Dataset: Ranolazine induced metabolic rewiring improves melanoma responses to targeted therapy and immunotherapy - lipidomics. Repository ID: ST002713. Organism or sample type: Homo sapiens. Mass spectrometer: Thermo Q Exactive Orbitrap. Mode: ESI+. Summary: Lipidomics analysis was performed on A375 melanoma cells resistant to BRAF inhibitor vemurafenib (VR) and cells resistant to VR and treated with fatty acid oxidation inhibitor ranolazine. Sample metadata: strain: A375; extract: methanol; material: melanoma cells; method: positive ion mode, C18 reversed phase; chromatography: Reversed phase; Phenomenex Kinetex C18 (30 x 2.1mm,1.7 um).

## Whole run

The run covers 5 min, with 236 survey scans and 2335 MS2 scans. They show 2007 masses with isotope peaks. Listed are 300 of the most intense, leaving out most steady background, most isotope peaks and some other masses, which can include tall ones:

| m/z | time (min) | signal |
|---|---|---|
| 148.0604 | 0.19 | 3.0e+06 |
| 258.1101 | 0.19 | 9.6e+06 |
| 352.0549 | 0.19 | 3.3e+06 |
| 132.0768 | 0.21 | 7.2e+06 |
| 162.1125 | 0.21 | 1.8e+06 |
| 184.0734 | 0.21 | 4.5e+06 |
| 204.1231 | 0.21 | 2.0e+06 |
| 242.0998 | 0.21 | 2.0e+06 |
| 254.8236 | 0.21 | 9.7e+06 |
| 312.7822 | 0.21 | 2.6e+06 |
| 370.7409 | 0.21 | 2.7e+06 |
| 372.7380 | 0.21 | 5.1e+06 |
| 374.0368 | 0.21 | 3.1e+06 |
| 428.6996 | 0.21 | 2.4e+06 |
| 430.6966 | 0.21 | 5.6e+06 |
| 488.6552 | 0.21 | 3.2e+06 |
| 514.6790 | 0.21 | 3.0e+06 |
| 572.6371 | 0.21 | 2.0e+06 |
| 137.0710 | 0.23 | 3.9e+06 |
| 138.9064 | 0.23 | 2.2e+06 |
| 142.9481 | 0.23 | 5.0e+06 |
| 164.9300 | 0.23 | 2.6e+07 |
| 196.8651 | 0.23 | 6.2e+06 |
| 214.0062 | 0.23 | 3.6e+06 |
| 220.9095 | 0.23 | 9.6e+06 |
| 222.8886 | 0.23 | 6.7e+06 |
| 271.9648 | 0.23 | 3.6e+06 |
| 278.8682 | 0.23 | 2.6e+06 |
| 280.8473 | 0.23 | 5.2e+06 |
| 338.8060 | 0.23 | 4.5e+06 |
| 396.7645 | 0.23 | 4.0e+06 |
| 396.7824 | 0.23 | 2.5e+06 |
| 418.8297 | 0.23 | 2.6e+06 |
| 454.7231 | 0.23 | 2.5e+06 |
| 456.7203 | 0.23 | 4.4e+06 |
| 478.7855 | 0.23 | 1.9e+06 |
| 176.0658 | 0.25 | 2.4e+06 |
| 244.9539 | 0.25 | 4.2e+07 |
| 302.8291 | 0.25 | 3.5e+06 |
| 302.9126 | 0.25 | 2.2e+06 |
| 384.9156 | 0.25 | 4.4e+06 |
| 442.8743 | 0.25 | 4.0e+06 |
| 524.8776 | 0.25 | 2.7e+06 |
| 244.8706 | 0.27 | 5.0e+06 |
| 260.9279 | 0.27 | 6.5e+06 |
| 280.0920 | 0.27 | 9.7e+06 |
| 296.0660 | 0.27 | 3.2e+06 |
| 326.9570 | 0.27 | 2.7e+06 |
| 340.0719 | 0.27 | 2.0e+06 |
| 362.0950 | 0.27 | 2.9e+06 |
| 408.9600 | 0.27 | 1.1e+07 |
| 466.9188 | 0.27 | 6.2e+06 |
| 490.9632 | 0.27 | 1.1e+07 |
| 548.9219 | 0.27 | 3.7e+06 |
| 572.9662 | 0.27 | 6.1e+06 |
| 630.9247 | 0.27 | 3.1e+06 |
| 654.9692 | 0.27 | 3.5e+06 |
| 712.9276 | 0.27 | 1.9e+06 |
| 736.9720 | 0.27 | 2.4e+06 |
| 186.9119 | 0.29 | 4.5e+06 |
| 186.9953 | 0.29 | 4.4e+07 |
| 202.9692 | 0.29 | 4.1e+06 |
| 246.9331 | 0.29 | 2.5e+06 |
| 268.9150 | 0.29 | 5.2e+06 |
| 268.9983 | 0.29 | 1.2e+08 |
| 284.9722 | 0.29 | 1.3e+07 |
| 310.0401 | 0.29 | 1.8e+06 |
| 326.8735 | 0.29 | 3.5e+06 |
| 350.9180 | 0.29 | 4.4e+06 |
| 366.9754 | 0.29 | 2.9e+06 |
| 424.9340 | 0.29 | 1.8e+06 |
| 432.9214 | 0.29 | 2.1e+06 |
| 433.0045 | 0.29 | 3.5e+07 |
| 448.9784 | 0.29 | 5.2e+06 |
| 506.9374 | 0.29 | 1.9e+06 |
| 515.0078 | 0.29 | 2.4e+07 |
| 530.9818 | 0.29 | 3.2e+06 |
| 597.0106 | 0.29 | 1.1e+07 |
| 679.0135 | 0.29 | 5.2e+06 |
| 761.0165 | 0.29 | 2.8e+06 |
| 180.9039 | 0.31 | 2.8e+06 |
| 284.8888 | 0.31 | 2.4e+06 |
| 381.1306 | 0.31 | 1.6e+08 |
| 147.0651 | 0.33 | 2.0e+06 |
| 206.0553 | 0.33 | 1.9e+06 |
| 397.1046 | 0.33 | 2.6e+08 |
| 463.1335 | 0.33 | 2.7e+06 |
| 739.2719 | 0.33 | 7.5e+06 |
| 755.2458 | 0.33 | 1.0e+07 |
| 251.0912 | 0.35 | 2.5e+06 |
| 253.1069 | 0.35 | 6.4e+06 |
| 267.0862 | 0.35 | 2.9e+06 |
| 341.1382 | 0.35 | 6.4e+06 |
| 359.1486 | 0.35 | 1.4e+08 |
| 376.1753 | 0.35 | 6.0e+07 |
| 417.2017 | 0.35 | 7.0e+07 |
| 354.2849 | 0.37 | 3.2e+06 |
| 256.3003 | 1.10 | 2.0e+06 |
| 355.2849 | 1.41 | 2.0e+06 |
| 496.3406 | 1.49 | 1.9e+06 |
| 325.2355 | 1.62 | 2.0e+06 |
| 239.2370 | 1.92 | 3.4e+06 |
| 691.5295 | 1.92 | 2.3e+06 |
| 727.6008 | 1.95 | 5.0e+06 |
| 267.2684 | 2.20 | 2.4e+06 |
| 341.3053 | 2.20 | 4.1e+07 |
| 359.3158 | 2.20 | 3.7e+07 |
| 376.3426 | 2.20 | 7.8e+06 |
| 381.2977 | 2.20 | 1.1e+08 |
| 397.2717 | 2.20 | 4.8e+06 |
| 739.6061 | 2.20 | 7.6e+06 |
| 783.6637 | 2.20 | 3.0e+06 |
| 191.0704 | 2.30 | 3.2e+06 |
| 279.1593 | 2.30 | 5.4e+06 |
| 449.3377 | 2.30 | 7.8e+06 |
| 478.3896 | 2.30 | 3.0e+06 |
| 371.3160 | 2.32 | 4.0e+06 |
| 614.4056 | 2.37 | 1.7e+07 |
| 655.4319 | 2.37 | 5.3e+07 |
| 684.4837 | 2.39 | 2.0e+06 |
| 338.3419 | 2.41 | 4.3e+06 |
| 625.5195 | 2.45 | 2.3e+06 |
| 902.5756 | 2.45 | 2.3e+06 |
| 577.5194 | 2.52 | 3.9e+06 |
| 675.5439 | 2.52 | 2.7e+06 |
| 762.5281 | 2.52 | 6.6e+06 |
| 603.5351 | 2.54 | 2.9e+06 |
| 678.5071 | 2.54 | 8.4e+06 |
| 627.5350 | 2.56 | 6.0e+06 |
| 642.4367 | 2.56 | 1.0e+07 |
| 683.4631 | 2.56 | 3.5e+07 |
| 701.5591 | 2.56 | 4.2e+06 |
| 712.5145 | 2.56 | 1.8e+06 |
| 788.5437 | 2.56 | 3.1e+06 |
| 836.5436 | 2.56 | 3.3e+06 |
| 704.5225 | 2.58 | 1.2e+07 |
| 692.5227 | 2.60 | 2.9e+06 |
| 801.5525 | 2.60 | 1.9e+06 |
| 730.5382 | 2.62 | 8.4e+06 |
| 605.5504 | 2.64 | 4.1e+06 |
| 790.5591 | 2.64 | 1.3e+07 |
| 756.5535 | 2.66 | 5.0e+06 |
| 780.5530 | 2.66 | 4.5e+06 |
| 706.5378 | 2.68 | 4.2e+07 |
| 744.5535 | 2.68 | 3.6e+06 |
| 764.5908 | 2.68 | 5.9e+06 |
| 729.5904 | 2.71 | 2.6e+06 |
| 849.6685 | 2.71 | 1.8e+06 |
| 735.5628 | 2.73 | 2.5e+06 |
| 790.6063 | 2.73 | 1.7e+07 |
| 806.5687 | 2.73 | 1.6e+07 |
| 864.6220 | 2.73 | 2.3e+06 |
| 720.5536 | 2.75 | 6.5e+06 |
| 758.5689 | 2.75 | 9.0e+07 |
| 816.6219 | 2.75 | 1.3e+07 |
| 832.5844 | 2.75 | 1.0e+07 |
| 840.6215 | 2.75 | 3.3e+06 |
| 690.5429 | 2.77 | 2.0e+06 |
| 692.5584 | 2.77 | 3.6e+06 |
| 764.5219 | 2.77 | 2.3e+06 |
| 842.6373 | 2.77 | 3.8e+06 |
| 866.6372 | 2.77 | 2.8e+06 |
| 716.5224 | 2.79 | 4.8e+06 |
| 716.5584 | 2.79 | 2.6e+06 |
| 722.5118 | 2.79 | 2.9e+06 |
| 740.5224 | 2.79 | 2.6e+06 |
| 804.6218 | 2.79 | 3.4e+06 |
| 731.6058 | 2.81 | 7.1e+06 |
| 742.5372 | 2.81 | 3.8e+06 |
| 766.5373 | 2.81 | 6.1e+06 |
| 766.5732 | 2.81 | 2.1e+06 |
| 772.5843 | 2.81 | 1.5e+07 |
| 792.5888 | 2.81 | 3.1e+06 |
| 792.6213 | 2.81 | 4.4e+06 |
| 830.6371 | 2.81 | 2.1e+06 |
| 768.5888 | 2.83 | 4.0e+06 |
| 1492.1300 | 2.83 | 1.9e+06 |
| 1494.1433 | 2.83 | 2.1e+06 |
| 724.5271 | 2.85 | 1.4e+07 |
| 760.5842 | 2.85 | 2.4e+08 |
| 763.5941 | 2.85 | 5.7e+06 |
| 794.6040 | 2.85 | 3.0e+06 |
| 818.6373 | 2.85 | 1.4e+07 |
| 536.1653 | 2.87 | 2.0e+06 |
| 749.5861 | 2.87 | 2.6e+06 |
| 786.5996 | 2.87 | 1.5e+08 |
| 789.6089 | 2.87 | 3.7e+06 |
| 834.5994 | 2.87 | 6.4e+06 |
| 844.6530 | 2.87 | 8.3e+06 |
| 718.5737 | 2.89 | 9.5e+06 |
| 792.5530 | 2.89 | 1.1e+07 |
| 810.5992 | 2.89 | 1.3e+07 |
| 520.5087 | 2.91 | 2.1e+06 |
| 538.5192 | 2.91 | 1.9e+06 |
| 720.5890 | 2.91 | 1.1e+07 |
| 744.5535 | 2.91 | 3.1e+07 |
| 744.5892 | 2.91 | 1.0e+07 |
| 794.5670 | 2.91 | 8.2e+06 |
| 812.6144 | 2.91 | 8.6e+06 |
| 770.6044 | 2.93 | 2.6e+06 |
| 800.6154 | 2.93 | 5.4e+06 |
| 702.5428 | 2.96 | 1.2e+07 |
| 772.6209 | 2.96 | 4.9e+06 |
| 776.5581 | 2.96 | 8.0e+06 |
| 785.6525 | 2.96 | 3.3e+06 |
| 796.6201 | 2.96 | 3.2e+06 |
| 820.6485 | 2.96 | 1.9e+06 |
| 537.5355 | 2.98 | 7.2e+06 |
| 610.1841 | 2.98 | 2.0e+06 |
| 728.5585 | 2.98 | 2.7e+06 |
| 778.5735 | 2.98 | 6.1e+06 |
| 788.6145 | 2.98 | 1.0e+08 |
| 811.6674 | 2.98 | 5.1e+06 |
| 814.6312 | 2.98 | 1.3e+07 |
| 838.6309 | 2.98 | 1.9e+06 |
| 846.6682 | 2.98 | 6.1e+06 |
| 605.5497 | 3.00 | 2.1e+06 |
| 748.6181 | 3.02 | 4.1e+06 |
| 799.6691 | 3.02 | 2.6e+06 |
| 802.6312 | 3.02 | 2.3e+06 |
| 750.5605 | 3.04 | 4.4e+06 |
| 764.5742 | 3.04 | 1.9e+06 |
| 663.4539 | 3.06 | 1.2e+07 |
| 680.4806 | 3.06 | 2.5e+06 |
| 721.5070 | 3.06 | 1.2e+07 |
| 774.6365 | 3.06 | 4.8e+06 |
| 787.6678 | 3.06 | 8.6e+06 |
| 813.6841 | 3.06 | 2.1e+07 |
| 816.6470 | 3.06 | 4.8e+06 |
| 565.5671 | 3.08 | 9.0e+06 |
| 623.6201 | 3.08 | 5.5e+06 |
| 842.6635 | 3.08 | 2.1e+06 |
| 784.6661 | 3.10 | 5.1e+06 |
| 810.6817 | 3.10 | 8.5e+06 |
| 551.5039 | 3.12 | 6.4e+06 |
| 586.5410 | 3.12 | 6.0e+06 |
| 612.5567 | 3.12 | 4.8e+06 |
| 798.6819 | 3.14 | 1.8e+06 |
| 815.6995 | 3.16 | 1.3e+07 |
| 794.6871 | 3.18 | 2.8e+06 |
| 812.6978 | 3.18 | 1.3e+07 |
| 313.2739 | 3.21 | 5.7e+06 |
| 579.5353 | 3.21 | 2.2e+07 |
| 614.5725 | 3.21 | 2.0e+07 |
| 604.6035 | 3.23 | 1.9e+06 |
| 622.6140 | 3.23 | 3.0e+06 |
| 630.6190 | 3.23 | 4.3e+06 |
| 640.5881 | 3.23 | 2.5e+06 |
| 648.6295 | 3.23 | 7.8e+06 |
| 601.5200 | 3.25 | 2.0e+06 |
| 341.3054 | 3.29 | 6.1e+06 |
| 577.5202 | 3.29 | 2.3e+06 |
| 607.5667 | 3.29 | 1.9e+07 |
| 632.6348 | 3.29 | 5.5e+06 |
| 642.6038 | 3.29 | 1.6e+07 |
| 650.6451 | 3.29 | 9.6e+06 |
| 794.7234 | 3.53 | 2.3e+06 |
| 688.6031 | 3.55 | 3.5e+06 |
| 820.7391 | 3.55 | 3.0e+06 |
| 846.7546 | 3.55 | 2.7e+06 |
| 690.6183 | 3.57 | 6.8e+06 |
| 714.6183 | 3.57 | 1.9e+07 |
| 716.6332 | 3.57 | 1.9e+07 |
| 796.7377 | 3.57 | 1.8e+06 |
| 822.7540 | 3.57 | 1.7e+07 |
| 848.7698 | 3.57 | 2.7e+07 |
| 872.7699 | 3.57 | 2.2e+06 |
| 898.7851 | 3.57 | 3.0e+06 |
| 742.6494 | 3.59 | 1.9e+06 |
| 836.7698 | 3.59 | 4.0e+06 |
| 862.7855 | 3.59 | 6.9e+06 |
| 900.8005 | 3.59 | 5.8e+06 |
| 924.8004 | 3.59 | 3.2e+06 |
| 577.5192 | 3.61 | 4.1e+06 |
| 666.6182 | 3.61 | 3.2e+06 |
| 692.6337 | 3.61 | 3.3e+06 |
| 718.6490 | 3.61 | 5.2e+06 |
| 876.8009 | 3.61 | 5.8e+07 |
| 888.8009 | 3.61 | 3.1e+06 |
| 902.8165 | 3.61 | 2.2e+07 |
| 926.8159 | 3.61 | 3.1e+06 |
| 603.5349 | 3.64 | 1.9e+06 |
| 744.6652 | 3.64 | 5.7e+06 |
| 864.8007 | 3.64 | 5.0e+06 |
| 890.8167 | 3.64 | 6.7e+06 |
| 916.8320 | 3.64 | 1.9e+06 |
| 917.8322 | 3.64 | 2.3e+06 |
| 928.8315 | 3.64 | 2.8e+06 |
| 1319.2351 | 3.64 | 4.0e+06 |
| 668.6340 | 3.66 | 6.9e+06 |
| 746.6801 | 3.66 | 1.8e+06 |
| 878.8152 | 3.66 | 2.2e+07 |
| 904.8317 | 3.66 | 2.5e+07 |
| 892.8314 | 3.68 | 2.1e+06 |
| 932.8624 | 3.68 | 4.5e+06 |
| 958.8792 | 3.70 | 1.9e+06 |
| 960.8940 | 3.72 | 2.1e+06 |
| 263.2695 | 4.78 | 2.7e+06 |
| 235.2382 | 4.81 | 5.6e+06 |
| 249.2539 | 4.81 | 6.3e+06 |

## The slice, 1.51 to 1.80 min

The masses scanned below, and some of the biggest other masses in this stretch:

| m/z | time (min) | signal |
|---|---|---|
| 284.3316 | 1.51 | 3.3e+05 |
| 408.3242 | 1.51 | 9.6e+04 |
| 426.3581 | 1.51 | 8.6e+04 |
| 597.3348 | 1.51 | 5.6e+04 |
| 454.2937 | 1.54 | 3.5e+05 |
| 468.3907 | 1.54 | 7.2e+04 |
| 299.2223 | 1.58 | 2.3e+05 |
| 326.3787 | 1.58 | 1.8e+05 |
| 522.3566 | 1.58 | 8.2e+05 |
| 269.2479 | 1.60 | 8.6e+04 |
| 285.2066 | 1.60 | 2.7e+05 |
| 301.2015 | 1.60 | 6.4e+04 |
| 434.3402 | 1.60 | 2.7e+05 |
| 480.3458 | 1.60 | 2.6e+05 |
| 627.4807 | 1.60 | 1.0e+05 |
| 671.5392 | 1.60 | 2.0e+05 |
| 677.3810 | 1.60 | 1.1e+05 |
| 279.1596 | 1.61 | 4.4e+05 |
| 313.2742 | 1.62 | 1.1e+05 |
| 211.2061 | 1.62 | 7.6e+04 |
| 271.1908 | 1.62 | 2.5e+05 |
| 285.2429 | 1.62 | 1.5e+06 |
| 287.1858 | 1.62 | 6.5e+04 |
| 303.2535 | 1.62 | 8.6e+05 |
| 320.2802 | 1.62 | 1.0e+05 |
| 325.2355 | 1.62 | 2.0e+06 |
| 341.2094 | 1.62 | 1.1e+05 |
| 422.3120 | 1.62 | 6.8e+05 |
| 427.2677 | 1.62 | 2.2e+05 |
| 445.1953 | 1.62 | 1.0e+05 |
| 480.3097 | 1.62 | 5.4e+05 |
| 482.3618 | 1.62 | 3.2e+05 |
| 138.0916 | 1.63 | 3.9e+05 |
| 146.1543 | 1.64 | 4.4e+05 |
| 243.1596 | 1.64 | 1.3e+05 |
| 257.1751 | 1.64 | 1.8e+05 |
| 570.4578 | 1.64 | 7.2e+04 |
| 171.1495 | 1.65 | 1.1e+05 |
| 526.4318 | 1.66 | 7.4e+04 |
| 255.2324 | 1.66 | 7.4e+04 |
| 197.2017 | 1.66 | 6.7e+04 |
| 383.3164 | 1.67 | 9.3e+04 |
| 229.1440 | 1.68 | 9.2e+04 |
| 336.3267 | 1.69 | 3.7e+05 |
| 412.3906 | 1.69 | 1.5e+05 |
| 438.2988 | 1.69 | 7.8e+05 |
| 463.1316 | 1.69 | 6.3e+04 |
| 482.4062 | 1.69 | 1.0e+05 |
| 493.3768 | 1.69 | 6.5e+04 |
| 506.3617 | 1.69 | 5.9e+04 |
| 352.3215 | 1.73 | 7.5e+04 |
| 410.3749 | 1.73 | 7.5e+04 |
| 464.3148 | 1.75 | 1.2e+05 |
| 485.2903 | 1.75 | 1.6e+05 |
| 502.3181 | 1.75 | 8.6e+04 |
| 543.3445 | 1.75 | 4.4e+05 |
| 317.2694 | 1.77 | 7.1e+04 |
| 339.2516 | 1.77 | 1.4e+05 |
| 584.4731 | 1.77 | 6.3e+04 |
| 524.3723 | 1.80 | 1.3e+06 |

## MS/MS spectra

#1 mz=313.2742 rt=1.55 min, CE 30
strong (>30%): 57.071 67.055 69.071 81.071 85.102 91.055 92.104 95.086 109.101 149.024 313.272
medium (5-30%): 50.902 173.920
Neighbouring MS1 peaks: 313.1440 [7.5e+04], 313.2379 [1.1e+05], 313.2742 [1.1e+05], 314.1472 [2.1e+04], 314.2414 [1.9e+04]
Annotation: Ion formula C19H37O3+; adduct and structure open. May be an in-source fragment.
Peaks:
313.272: precursor
109.101: C8H13+
95.086: C7H11+
91.055: C7H7+
85.102: C6H13+
81.071: C6H9+
69.071: C5H9+
67.055: C5H7+
57.071: C4H9+

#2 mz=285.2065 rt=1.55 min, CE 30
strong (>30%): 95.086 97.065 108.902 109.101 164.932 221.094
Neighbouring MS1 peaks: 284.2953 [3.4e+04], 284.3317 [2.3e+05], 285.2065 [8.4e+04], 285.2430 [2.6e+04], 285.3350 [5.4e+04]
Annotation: Ion formula probably C16H29O4+. The spectrum may be mixed.
Peaks:
109.101: C8H13+ (loss of C8H16O4)
97.065: C6H9O+ (loss of C10H20O3)
95.086: C7H11+ (loss of C9H18O4)
Ranked candidates for C16H28O4 [M+H]+:
CCCCCC1(CC)C=C(CC)C(CC(=O)OC)OO1 (0.12)
[4-(butanoyloxymethyl)cyclohexyl]methyl butanoate, CCCC(=O)OCC1CCC(COC(=O)CCC)CC1 (0.04)
something else (0.84)

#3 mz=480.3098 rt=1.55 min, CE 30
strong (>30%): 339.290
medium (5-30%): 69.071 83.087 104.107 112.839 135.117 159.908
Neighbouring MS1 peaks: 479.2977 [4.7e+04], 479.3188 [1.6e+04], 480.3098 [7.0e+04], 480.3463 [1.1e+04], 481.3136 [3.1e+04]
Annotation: LPE 18:1, C23H46NO7P, [M+H]+; lysophosphatidylethanolamine by its class-specific fragments.
Peaks:
135.117: C10H15+
83.087: C6H11+
69.071: C5H9+

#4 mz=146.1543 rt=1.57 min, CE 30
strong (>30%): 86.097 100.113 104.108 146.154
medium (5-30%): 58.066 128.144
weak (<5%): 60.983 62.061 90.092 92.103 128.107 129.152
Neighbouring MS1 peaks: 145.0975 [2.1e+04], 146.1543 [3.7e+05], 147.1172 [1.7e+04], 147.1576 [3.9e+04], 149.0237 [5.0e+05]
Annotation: Ion C8H20NO+, likely [M+H]+ of C8H19NO; structure open. Class: Organonitrogen compounds.
Peaks:
146.154: precursor
128.144: C8H18N+ (loss of H2O)
104.108: C5H14NO+ (loss of C3H6)
100.113: C6H14N+ (loss of C2H6O)
86.097: C5H12N+ (loss of C3H8O)
62.061: C2H8NO+ (loss of C6H12)
58.066: C3H8N+ (loss of C5H12O)
Ranked candidates for C8H19NO [M+H]+:
N-ethyl-N-propylpropan-1-amine oxide, CCC[N+]([O-])(CC)CCC (0.31)
CCCC[N+](C)([O-])CCC (in silico) (0.06)
something else (0.63)

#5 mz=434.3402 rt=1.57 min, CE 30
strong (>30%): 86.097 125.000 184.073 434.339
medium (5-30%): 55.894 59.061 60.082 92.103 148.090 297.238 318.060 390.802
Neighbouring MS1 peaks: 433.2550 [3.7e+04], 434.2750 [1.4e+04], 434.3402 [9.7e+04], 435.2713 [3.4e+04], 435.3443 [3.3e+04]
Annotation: Small ions: 86.097 C5H12N+, 60.082 C3H10N+, 59.061 C2H7N2+. No formula scored well. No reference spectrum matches.

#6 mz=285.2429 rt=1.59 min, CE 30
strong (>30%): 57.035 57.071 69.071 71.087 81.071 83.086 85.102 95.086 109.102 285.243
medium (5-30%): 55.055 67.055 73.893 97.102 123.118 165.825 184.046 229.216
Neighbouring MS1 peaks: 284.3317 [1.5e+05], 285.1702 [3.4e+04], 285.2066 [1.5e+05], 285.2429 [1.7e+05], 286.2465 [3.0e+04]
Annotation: Ion formula C17H33O3+; adduct and structure open. Class: Glycerolipids.
Peaks:
285.243: precursor
123.118: C9H15+ (loss of C8H18O3)
109.102: C8H13+ (loss of C9H20O3)
97.102: C7H13+ (loss of C10H20O3)
95.086: C7H11+ (loss of C10H22O3)
85.102: C6H13+
83.086: C6H11+
81.071: C6H9+
71.087: C5H11+
69.071: C5H9+
67.055: C5H7+
57.071: C4H9+
57.035: C3H5O+
55.055: C4H7+

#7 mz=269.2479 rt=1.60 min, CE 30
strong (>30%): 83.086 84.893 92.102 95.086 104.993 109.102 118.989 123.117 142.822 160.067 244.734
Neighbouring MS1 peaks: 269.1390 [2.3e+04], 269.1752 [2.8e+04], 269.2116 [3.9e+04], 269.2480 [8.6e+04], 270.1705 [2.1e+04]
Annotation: Ion formula probably C17H33O2+. Some main peaks are unassigned, so the spectrum may be mixed. The spectrum may be mixed.

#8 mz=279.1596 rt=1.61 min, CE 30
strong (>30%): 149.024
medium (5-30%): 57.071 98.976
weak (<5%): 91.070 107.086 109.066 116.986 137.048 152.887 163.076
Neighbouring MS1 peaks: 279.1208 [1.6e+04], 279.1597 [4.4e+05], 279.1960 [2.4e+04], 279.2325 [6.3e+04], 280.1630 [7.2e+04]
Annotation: [M+H]+ of C16H22O4; best candidate, uncertain: MEHP, CCCCC(CC)COC(=O)c1ccccc1C(=O)O. Class: Benzene and substituted derivatives.
Peaks:
149.024: C8H5O3+ (loss of C8H18O)
57.071: C4H9+
Ranked candidates for C16H22O4 [M+H]+:
MEHP, CCCCC(CC)COC(=O)c1ccccc1C(=O)O (0.54)
Dibutyl phthalate, CCCCOC(=O)c1ccccc1C(=O)OCCCC (0.08)
Octyl hydrogen phthalate, CCCCCCCCOC(=O)c1ccccc1C(=O)O (0.06)
Diisobutyl phthalate, CC(C)COC(=O)c1ccccc1C(=O)OCC(C)C (0.04)
something else (0.28)

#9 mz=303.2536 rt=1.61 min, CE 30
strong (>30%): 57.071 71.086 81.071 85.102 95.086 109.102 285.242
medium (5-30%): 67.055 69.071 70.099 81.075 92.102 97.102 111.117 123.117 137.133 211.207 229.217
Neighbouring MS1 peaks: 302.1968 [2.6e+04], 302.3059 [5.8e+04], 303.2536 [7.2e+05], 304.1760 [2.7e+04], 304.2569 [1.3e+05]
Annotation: Lipid MG 14:0 (C17H34O4, [M+H]+), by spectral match. The spectrum gives chain length, not branching or attachment site. (monoacylglycerol).
Peaks:
229.217: C14H29O2+ (loss of C3H6O2)
211.207: C14H27O+ (loss of C3H8O3)
137.133: C10H17+
123.117: C9H15+
111.117: C8H15+ (loss of C9H20O4)
109.102: C8H13+
97.102: C7H13+
95.086: C7H11+
85.102: C6H13+
81.071: C6H9+
71.086: C5H11+
69.071: C5H9+
67.055: C5H7+
57.071: C4H9+

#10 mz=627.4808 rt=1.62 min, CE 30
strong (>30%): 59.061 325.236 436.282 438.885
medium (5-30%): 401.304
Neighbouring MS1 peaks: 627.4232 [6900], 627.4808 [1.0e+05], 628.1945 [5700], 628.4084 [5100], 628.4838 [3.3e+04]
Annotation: Comes out with scan 9, and the two masses fit one molecule, C17H34O4, as [M+H]+ there and [2M+Na]+ here. So this ion is probably C34H68NaO8+.

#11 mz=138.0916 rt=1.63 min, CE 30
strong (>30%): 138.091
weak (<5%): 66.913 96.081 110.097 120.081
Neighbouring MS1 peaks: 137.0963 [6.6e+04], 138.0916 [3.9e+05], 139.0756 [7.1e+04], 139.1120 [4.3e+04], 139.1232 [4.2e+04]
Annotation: Ion formula C8H12NO+; adduct and structure open.
Peaks:
138.091: precursor
120.081: C8H10N+ (loss of H2O)
110.097: C7H12N+ (loss of CO)
96.081: C6H10N+ (loss of C2H2O)
Ranked candidates for C8H11NO [M+H]+:
1,2,3,4,5,6-hexahydro-7H-cyclopenta[b]pyridin-7-one, O=C1CCC2=C1NCCC2 (0.28)
6-ethylidene-5-methylidenepiperidin-2-one, C=C1CCC(=O)NC1=CC (0.04)
2,3,5,7-tetrahydro-1H-indolizin-6-one, O=C1CC=C2CCCN2C1 (0.04)
something else (0.64)

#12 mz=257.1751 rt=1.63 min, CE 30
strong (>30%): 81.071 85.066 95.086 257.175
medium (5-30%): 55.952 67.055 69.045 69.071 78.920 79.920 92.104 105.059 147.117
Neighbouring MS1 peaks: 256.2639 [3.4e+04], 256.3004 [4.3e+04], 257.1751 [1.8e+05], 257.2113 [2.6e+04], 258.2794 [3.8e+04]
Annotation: Tentative formulas, best first: C14H25O4+ 0.80. The first would be C14H24O4 as [M+H]+. Under C14H25O4+: fragment formulas: 95.086 C7H11+, 85.066 C5H9O+, 81.071 C6H9+, 69.071 C5H9+, 67.055 C5H7+. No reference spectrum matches.

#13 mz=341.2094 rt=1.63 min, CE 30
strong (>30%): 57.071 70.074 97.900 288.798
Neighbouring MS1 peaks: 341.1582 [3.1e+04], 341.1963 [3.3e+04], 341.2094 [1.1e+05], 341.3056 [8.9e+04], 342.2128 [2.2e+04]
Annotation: Elutes with scan 9, and together they fit one molecule, C17H34O4, as [M+H]+ there and [M+K]+ here. That would make the ion C17H34KO4+.

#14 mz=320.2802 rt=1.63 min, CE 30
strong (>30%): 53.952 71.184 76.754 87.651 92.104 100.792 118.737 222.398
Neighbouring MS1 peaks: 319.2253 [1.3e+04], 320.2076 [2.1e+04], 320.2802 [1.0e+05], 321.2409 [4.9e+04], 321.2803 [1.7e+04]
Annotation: Ion formula probably C17H38NO4+. This ion alone may not settle the call. Some main peaks are unassigned, so the spectrum may be mixed.

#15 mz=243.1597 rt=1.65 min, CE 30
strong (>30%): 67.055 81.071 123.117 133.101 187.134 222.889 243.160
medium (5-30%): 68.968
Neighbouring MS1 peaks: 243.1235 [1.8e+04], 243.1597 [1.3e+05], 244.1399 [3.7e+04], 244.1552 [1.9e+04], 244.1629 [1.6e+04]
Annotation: Ion formula probably C13H23O4+. A better scan would help confirm this.
Peaks:
243.160: precursor
187.134: C10H19O3+ (loss of C3H4O)
133.101: C10H13+
123.117: C9H15+ (loss of C4H8O4)
81.071: C6H9+ (loss of C7H14O4)
67.055: C5H7+ (loss of C8H16O4)
Ranked candidates for C13H22O4 [M+H]+:
methyl 2-acetyloxy-1-butylcyclopentane-1-carboxylate, CCCCC1(C(=O)OC)CCCC1OC(C)=O (0.12)
Disseminin B, CC(O)C(C)C(=O)C1COC2(C)OCC1C2C (0.03)
something else (0.85)

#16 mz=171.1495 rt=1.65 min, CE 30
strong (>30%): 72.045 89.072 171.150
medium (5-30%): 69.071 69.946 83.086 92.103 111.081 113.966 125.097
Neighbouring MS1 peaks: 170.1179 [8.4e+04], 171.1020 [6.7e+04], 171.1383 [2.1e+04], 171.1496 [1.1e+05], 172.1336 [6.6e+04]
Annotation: [M+H]+ of C9H18N2O; best candidate, uncertain: 3-Cyclohexyl-1,1-dimethylurea, CN(C)C(=O)NC1CCCCC1. The spectrum may be mixed.
Peaks:
171.150: precursor
125.097: C8H13O+ (loss of CH6N2)
111.081: C7H11O+ (loss of C2H8N2)
89.072: C3H9N2O+ (loss of C6H10)
83.086: C6H11+ (loss of C3H8N2O)
72.045: C3H6NO+ (loss of C6H13N)
69.071: C5H9+ (loss of C4H10N2O)
Ranked candidates for C9H18N2O [M+H]+:
3-Cyclohexyl-1,1-dimethylurea, CN(C)C(=O)NC1CCCCC1 (0.63)
something else (0.37)

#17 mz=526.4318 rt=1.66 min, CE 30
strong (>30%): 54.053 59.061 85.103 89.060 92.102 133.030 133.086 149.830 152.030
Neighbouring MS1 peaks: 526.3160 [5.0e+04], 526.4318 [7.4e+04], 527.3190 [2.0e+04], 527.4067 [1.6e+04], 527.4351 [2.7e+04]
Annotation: Ion formula probably C27H60NO8+. Some main peaks are unassigned, so the spectrum may be mixed.

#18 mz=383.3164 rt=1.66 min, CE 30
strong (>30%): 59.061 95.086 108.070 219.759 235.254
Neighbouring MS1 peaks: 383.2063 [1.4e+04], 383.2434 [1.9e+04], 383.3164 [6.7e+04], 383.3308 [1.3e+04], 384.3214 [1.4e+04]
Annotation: Ion formula probably C23H43O4+. This ion alone may not settle the call. Some main peaks are unassigned, so the spectrum may be mixed. The spectrum may be mixed.

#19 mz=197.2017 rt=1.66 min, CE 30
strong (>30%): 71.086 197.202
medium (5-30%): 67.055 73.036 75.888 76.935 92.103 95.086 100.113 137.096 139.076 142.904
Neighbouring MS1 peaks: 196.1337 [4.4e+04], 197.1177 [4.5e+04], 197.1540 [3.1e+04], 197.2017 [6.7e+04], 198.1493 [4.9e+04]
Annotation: Ion formula probably C12H25N2+. The spectrum may be mixed.

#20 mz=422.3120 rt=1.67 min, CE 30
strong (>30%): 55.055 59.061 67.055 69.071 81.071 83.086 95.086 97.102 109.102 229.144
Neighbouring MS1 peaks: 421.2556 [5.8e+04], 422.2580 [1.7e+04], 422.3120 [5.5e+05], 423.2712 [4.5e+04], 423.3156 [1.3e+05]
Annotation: Ion formula probably C21H44NO7+. The call may need more than this one scan.
Peaks:
229.144: C12H21O4+
109.102: C8H13+
97.102: C7H13+
95.086: C7H11+
83.086: C6H11+
81.071: C6H9+
69.071: C5H9+
67.055: C5H7+
55.055: C4H7+

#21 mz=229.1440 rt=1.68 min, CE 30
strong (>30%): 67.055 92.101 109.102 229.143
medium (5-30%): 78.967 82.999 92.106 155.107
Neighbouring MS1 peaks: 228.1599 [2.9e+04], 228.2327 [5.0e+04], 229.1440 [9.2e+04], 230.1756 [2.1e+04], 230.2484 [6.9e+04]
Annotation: Small ions: 109.102 C8H13+, 67.055 C5H7+. No formula scored well. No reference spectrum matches.

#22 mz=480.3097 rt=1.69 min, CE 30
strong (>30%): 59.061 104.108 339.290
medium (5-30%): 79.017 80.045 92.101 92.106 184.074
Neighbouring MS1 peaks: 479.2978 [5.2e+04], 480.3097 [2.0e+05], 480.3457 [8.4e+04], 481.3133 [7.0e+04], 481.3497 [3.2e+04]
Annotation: Ion formula C23H47NO7P+; adduct and structure open. Class: Glycerophospholipids.
Peaks:
339.290: C21H39O3+ (loss of C2H8NO4P)
184.074: C5H15NO4P+
104.108: C5H14NO+

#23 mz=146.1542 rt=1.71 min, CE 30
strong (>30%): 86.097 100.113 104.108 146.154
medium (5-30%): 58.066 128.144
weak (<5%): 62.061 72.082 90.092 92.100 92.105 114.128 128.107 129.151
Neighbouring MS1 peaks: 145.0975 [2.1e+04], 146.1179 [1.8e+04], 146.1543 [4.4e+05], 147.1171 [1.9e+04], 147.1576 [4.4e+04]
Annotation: Ion C8H20NO+, likely [M+H]+ of C8H19NO; structure open.
Peaks:
146.154: precursor
128.144: C8H18N+ (loss of H2O)
104.108: C5H14NO+ (loss of C3H6)
100.113: C6H14N+ (loss of C2H6O)
86.097: C5H12N+ (loss of C3H8O)
72.082: C4H10N+ (loss of C4H10O)
62.061: C2H8NO+ (loss of C6H12)
58.066: C3H8N+ (loss of C5H12O)
Ranked candidates for C8H19NO [M+H]+:
N-ethyl-N-propylpropan-1-amine oxide, CCC[N+]([O-])(CC)CCC (0.31)
CCCC[N+](C)([O-])CCC (in silico) (0.06)
something else (0.63)

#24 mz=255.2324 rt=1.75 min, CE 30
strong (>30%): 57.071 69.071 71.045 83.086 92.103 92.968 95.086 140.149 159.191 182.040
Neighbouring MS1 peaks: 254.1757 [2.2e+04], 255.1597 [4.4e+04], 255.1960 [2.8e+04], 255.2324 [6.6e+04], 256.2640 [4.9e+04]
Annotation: Ion C16H31O2+, likely [M+H]+ of C16H30O2; structure open. Some main peaks are unassigned, so the spectrum may be mixed. The spectrum may be mixed.

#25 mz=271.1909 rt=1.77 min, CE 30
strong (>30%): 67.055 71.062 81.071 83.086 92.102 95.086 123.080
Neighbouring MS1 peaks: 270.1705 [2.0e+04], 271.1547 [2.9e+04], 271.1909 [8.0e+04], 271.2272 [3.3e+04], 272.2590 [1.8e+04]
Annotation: Ion formula probably C15H27O4+. The spectrum may be mixed.
Peaks:
123.080: C8H11O+ (loss of C7H16O3)
95.086: C7H11+ (loss of C8H16O4)
83.086: C6H11+ (loss of C9H16O4)
81.071: C6H9+ (loss of C9H18O4)
67.055: C5H7+

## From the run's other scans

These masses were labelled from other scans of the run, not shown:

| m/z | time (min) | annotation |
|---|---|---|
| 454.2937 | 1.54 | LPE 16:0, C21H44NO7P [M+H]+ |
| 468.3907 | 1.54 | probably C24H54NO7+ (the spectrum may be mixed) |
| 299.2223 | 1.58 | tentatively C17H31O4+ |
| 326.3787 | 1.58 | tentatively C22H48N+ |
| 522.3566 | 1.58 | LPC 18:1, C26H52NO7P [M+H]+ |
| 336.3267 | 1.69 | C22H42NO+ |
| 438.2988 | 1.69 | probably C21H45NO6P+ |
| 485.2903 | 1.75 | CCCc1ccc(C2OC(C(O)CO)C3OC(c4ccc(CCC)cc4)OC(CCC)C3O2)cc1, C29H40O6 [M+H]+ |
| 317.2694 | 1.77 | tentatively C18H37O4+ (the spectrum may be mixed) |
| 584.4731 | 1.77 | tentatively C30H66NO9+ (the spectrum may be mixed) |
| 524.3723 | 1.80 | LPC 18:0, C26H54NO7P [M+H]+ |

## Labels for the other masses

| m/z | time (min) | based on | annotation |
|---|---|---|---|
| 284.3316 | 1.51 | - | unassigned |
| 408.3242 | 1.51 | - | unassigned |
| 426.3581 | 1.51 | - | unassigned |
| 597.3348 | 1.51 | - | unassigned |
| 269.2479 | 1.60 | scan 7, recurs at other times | tentatively C17H33O2+ (the spectrum may be mixed) (perhaps background, or a peak's tail) |
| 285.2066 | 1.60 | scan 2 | tentatively C16H29O4+ (the spectrum may be mixed) |
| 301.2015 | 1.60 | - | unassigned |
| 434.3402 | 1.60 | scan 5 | unassigned |
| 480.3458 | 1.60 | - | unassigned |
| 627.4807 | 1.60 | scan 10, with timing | probably [2M+Na]+ of the molecule that gives 303.2535 (putatively MG 14:0) |
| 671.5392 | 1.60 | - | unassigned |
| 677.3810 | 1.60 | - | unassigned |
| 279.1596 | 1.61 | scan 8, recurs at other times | tentatively MEHP, C16H22O4 [M+H]+, usually a lab contaminant (perhaps background, or a peak's tail) |
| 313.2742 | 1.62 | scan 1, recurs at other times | C19H37O3+ (perhaps background, or a peak's tail) |
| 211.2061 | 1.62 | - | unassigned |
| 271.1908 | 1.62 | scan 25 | tentatively C15H27O4+ (the spectrum may be mixed) |
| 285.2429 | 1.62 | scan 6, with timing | probably [M+H-H2O]+ of the molecule that gives 303.2535 (putatively MG 14:0) |
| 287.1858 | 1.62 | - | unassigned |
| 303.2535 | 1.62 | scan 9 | putatively MG 14:0, C17H34O4 [M+H]+ |
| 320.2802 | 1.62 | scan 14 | tentatively C17H38NO4+ (the spectrum may be mixed) |
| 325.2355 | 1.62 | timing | probably [M+Na]+ of the molecule that gives 303.2535 (putatively MG 14:0) |
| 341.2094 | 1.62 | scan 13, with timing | probably [M+K]+ of the molecule that gives 303.2535 (putatively MG 14:0) |
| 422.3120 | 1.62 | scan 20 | tentatively C21H44NO7+ |
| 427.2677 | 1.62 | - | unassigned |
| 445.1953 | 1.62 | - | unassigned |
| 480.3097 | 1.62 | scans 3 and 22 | LPE 18:1, C23H46NO7P [M+H]+ |
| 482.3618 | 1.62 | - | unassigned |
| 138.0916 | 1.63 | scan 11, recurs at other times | C8H12NO+ (perhaps background, or a peak's tail) |
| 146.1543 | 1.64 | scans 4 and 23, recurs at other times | probably C8H19NO [M+H]+ (perhaps background, or a peak's tail) |
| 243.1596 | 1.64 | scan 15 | tentatively C13H23O4+ |
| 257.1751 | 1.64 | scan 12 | unassigned |
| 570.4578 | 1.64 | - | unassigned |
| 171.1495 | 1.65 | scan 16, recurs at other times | tentatively 3-Cyclohexyl-1,1-dimethylurea, C9H18N2O [M+H]+ (the spectrum may be mixed) (perhaps background, or a peak's tail) |
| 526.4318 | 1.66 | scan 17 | tentatively C27H60NO8+ (the spectrum may be mixed) |
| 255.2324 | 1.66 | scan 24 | probably C16H30O2 [M+H]+ (the spectrum may be mixed) |
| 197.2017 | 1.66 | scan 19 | tentatively C12H25N2+ (the spectrum may be mixed) |
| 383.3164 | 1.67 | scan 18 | tentatively C23H43O4+ (the spectrum may be mixed) |
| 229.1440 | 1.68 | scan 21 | unassigned |
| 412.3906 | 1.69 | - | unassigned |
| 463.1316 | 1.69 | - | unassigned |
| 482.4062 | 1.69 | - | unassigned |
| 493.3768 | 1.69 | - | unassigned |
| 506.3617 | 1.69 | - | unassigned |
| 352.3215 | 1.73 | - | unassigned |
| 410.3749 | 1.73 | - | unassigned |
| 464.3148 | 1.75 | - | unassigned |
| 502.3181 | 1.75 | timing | probably [M+NH4]+ of the molecule that gives 485.2903 (C29H40O6) |
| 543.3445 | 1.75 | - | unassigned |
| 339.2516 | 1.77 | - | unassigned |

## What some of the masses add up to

- At 1.62 min, 5 masses probably come from one molecule, putatively MG 14:0 (C17H34O4): 303.2535 [M+H]+, 325.2355 [M+Na]+, 341.2094 [M+K]+, 285.2429 [M+H-H2O]+ and 627.4807 [2M+Na]+.
- At 1.75 min, 2 masses probably come from one molecule, CCCc1ccc(C2OC(C(O)CO)C3OC(c4ccc(CCC)cc4)OC(CCC)C3O2)cc1 (C29H40O6): 485.2903 [M+H]+ and 502.3181 [M+NH4]+.